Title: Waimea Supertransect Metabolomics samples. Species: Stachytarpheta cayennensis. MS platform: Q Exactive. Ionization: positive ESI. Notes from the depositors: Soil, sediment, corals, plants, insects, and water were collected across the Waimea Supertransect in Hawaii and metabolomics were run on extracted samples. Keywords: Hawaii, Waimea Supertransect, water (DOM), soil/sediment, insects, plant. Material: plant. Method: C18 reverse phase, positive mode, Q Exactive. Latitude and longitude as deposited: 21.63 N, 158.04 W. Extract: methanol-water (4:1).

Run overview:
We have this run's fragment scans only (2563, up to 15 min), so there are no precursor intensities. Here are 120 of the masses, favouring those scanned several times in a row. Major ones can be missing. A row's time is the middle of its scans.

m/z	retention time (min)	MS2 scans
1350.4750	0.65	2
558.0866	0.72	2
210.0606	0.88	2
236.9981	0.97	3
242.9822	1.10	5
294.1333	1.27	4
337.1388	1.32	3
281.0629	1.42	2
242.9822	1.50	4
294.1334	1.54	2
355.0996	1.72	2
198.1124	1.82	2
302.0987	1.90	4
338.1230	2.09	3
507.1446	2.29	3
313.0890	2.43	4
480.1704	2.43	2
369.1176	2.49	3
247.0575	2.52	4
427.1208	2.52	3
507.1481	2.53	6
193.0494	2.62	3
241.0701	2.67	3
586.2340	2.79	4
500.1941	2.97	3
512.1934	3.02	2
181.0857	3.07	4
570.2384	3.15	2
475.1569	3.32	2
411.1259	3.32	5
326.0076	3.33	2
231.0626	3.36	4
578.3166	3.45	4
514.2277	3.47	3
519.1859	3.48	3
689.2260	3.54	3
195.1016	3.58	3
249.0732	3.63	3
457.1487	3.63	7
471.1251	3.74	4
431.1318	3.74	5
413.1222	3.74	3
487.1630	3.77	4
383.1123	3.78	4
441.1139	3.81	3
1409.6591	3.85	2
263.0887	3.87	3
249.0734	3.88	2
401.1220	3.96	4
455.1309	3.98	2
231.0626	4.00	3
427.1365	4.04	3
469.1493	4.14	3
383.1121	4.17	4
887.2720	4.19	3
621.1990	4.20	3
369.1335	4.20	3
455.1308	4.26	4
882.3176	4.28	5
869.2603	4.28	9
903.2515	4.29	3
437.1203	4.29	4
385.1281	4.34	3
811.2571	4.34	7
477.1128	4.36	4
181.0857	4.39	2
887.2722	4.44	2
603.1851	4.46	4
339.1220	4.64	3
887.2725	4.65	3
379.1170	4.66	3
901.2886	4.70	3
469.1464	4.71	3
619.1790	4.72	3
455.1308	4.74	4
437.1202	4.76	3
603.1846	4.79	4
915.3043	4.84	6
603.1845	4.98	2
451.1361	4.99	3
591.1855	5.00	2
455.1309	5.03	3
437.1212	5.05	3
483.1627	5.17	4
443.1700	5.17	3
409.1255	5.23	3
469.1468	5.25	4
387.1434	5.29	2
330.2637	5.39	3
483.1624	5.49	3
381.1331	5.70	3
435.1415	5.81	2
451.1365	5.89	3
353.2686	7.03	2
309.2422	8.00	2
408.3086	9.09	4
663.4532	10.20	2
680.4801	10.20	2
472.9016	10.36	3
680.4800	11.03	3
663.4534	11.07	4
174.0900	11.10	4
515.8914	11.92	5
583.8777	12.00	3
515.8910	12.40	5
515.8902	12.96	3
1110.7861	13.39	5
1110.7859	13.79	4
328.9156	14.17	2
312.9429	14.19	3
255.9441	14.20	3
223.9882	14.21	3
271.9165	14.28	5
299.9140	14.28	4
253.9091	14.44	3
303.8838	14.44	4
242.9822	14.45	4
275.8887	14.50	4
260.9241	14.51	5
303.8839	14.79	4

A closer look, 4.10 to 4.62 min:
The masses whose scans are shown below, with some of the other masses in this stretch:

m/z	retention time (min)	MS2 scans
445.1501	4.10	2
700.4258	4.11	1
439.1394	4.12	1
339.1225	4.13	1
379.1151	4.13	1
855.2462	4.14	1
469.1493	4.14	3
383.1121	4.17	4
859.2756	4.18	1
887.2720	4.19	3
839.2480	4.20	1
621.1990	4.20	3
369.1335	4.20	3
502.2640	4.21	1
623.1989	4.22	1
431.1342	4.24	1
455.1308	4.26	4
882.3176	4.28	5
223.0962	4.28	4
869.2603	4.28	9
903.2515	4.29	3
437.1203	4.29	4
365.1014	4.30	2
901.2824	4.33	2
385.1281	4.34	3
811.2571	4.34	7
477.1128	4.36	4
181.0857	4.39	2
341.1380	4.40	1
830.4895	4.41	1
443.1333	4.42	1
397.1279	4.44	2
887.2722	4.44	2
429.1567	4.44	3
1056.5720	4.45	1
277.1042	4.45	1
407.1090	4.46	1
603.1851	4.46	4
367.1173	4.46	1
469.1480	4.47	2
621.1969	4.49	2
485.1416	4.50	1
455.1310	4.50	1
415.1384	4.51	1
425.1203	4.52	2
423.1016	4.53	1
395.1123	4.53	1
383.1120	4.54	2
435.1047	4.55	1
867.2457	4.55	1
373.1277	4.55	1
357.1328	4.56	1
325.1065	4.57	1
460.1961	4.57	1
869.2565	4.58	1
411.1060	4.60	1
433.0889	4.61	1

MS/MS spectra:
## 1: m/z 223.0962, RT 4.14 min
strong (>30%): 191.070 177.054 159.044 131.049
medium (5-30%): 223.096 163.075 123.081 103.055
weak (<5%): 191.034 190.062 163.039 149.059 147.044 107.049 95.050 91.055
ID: C12H15O4+; most likely C12H14O4 as [M+H]+. No structure assigned.
Candidates for C12H14O4 [M+H]+, with the chance of each:
- dimethyl 2-benzylpropanedioate, COC(=O)C(Cc1ccccc1)C(=O)OC (0.06)
- dimethyl 3,3a,6,6a-tetrahydropentalene-1,4-dicarboxylate, COC(=O)C1=CCC2C(C(=O)OC)=CCC12 (0.04)
- other (0.90)

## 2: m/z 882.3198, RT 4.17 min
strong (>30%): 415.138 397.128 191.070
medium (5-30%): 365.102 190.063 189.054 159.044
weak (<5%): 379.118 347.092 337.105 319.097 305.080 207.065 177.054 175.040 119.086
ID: Best ion formula, uncertain: C44H52NO18+. This ion alone may not settle the call.

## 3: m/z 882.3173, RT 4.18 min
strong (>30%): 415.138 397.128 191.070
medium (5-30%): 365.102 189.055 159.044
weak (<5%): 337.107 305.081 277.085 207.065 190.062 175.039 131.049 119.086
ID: C44H52NO18+; most likely C22H24O9 as [2M+NH4]+. No structure assigned. This ion alone may not settle the call.

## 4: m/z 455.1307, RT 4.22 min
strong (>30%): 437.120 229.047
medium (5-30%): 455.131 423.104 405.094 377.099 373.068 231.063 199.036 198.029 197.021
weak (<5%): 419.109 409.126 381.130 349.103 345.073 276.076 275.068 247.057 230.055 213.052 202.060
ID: Neutral losses: H2O to 437.120, CH4O to 423.104. Assigned ions: 437.120 C22H22NaO8+, 231.063 C11H12NaO4+, 229.047 C11H10NaO4+, 197.021 C10H6NaO3+. Best ion formula, uncertain: C22H24NaO9+.

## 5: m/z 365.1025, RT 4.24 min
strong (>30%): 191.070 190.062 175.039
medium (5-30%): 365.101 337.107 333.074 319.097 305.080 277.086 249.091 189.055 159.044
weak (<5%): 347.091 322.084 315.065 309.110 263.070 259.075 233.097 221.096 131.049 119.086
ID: Ranked ion formulas (unconfirmed): C21H17O6+ 0.84. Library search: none.

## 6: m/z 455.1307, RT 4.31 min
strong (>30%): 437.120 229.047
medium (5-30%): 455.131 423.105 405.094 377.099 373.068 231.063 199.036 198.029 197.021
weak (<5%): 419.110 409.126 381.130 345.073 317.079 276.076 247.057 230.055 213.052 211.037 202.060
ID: Neutral losses: H2O to 437.120, CH4O to 423.105. Best ion formula, uncertain: C22H24NaO9+.

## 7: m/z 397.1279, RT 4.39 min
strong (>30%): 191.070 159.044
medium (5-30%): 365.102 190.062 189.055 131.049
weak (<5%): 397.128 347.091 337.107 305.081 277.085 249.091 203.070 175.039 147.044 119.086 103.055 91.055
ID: Peaks explained: 365.102 C21H17O6+, 191.070 C11H11O3+, 189.055 C11H9O3+, 175.039 C10H7O3+, 159.044 C10H7O2+, 131.049 C9H7O+. Ion formula C22H21O7+; adduct and structure open.

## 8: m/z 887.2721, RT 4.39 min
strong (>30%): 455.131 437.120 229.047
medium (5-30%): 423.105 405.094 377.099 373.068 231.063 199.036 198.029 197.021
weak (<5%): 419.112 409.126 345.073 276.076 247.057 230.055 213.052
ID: Best ion formula, uncertain: C44H48NaO18+.

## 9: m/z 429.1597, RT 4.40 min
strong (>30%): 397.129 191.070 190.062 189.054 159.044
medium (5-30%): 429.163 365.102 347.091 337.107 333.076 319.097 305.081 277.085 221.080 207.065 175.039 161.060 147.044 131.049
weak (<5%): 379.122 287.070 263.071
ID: Probably not a sample metabolite as such: calcium adduct ion, CaC16H34O8Cl+.

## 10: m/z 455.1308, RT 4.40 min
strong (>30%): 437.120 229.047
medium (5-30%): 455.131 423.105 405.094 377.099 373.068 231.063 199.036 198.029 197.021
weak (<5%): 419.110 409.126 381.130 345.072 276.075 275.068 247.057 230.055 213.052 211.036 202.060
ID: Neutral losses: H2O to 437.120. Best ion formula, uncertain: C22H24NaO9+.

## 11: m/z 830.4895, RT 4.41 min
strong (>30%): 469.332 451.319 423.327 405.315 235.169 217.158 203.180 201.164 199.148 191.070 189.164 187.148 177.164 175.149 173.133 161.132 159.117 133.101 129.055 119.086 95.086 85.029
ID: Assigned ions: 187.148 C14H19+, 85.029 C4H5O2+. Likely 3-Glu-28-Glu-Bayogenin (NMR), CC1(C)CCC2(C(=O)OC3OC(CO)C(O)C(O)C3O)CCC3(C)C(=CCC4C5(C)CC(O)C(OC6OC(CO)C(O)C(O)C6O)C(C)(CO)C5CCC43C)C2C1 or a close isomer (C42H68O15, [M+NH4]+). Likely class: Prenol lipids.

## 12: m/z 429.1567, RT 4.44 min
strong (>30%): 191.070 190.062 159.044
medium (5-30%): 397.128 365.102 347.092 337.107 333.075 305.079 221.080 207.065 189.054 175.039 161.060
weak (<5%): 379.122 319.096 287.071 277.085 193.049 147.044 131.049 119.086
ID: Probably not a sample metabolite as such: calcium adduct ion, CaC16H34O8Cl+.

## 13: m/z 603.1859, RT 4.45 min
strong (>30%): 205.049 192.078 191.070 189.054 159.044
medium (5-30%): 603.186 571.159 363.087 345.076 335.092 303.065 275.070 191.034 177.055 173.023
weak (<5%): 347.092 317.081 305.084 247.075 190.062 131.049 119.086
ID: Ranked ion formulas (unconfirmed): C33H31O11+ 0.83. If right, neutral C33H30O11, [M+H]+. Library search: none.

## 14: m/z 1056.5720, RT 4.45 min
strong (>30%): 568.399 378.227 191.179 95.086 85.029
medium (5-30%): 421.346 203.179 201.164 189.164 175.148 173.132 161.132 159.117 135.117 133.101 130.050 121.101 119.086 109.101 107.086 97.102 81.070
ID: Assigned product ions: 203.179 C15H23+, 191.179 C14H23+, 121.101 C9H13+, 109.101 C8H13+, 95.086 C7H11+, 85.029 C4H5O2+. Best ion formula, uncertain: C53H86NO20+.

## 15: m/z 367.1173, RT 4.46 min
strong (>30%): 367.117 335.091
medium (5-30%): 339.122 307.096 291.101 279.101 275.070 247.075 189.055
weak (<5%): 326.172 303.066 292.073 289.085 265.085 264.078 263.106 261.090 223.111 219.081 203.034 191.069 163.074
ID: Ion formula C21H19O6+; adduct and structure open.

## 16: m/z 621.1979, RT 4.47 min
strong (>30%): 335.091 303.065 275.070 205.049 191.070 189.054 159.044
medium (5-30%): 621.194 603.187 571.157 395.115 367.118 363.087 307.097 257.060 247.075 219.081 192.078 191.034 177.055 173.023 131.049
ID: Ranked ion formulas (unconfirmed): C33H33O12+ 0.70. If right, neutral C33H32O12, [M+H]+. Assuming C33H33O12+: fragment formulas: 275.070 C18H11O3+, 205.049 C11H9O4+, 191.070 C11H11O3+. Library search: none.

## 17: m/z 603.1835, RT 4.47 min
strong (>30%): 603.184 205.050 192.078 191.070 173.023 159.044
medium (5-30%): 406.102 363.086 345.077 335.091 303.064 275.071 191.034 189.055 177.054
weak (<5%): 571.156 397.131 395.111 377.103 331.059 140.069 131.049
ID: C31H32NaO11+; most likely C31H32O11 as [M+Na]+. No structure assigned. A better scan would help confirm this.
Candidates for C31H32O11 [M+Na]+, with the chance of each:
- COc1cc(C(=O)C(CO)Oc2c(OC)cc(C3Oc4c(OC)cc(C=CC=O)cc4C3CO)cc2OC)ccc1O (in silico) (0.12)
- other (0.88)

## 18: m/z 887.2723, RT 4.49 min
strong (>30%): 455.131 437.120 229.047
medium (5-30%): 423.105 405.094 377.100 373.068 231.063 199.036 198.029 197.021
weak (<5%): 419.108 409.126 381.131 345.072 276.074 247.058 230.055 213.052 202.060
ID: Best ion formula, uncertain: C44H48NaO18+.

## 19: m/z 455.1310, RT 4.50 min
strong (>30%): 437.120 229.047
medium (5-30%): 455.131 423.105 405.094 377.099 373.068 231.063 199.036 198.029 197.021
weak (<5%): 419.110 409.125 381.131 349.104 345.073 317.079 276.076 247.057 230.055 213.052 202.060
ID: Neutral losses: H2O to 437.120, CH4O to 423.105. Best ion formula, uncertain: C22H24NaO9+.

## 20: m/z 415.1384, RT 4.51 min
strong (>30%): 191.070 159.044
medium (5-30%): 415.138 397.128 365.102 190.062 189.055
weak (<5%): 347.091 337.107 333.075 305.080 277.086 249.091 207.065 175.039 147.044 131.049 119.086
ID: Ion formula C22H23O8+; adduct and structure open.

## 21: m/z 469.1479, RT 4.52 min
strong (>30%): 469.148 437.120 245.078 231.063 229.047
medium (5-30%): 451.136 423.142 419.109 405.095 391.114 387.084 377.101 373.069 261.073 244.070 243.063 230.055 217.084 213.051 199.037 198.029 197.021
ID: Best ion formula, uncertain: C23H26NaO9+. This ion alone may not settle the call.

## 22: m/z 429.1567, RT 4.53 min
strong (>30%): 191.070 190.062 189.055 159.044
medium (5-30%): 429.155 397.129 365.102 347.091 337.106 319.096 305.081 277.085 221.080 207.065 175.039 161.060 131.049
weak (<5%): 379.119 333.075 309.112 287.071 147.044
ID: Probably not a sample metabolite as such: calcium adduct ion, CaC16H34O8Cl+.

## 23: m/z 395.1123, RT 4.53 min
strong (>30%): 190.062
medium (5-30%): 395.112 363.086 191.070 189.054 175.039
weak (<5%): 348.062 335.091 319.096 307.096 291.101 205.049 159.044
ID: Best ion formula, uncertain: C22H19O7+.

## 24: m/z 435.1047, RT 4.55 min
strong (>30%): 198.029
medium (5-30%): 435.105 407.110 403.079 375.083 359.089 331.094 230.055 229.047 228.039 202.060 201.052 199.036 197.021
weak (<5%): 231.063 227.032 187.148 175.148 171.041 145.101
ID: C22H20NaO8+; most likely C22H20O8 as [M+Na]+. No structure assigned.
Candidates for C22H20O8 [M+Na]+, with the chance of each:
- COC1CCC23Oc4cccc5c4C(Oc4ccc(O)c1c42)(O3)C(OC)C(O)C5=O (in silico) (0.07)
- COC1CCC23Oc4ccc(O)c5c4C(Oc4ccc(O)c1c42)(O3)C(OC)CC5=O (in silico) (0.04)
- COC1CC(O)C23Oc4cccc5c4C(Oc4ccc(O)c1c42)(O3)C(OC)CC5=O (in silico) (0.03)
- other (0.86)

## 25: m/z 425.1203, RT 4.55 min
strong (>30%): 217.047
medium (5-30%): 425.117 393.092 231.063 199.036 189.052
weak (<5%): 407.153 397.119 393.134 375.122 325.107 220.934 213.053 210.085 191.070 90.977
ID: Best ion formula, uncertain: C21H22NaO8+. This ion alone may not settle the call.

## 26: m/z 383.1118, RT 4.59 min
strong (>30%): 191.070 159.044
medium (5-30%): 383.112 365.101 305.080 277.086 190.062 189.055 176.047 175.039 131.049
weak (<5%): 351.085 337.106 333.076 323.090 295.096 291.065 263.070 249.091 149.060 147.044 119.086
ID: Assigned ions: 191.070 C11H11O3+, 175.039 C10H7O3+, 159.044 C10H7O2+. Ion formula C21H19O7+; adduct and structure open.

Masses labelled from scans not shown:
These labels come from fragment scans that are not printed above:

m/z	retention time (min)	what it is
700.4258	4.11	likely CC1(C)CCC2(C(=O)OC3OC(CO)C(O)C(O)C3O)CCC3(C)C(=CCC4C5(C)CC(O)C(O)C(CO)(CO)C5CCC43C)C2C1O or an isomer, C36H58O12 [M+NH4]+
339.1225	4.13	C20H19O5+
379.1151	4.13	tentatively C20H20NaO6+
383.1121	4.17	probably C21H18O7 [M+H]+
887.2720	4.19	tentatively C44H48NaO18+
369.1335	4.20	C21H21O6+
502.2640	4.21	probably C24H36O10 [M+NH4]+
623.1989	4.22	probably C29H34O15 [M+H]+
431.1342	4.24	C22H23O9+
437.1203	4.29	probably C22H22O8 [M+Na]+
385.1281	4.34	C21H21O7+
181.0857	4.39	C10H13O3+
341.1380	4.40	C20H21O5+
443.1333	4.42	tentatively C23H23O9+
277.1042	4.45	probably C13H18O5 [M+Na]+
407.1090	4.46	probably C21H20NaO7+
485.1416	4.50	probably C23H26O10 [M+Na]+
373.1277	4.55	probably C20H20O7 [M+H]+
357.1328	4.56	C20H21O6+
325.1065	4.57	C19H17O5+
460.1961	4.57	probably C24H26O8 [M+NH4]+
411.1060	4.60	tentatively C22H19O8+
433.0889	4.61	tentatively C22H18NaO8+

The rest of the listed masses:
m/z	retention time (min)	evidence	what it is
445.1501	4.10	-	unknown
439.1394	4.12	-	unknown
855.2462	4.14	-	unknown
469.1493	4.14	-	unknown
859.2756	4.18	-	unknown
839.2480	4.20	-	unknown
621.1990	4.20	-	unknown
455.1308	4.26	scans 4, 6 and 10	tentatively C22H24NaO9+
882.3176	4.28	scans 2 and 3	probably C22H24O9 [2M+NH4]+
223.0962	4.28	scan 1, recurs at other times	probably C12H14O4 [M+H]+ (perhaps background, or a peak's tail)
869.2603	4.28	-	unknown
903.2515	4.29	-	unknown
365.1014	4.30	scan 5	unknown
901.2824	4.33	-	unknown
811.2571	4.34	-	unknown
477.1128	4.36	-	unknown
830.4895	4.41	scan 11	likely 3-Glu-28-Glu-Bayogenin (NMR) or an isomer, C42H68O15 [M+NH4]+
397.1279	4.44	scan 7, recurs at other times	C22H21O7+ (perhaps background, or a peak's tail)
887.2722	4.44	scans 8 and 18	tentatively C44H48NaO18+
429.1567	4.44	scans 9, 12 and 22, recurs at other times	probably a calcium adduct ion (perhaps background, or a peak's tail)
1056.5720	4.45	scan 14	tentatively C53H86NO20+
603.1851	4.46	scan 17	probably C31H32O11 [M+Na]+
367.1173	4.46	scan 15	C21H19O6+
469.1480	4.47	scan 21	tentatively C23H26NaO9+
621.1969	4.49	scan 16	unknown
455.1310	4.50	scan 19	tentatively C22H24NaO9+
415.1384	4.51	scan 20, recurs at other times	C22H23O8+ (perhaps background, or a peak's tail)
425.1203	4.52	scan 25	tentatively C21H22NaO8+
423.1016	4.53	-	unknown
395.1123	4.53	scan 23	tentatively C22H19O7+
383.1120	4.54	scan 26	C21H19O7+
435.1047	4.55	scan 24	probably C22H20O8 [M+Na]+
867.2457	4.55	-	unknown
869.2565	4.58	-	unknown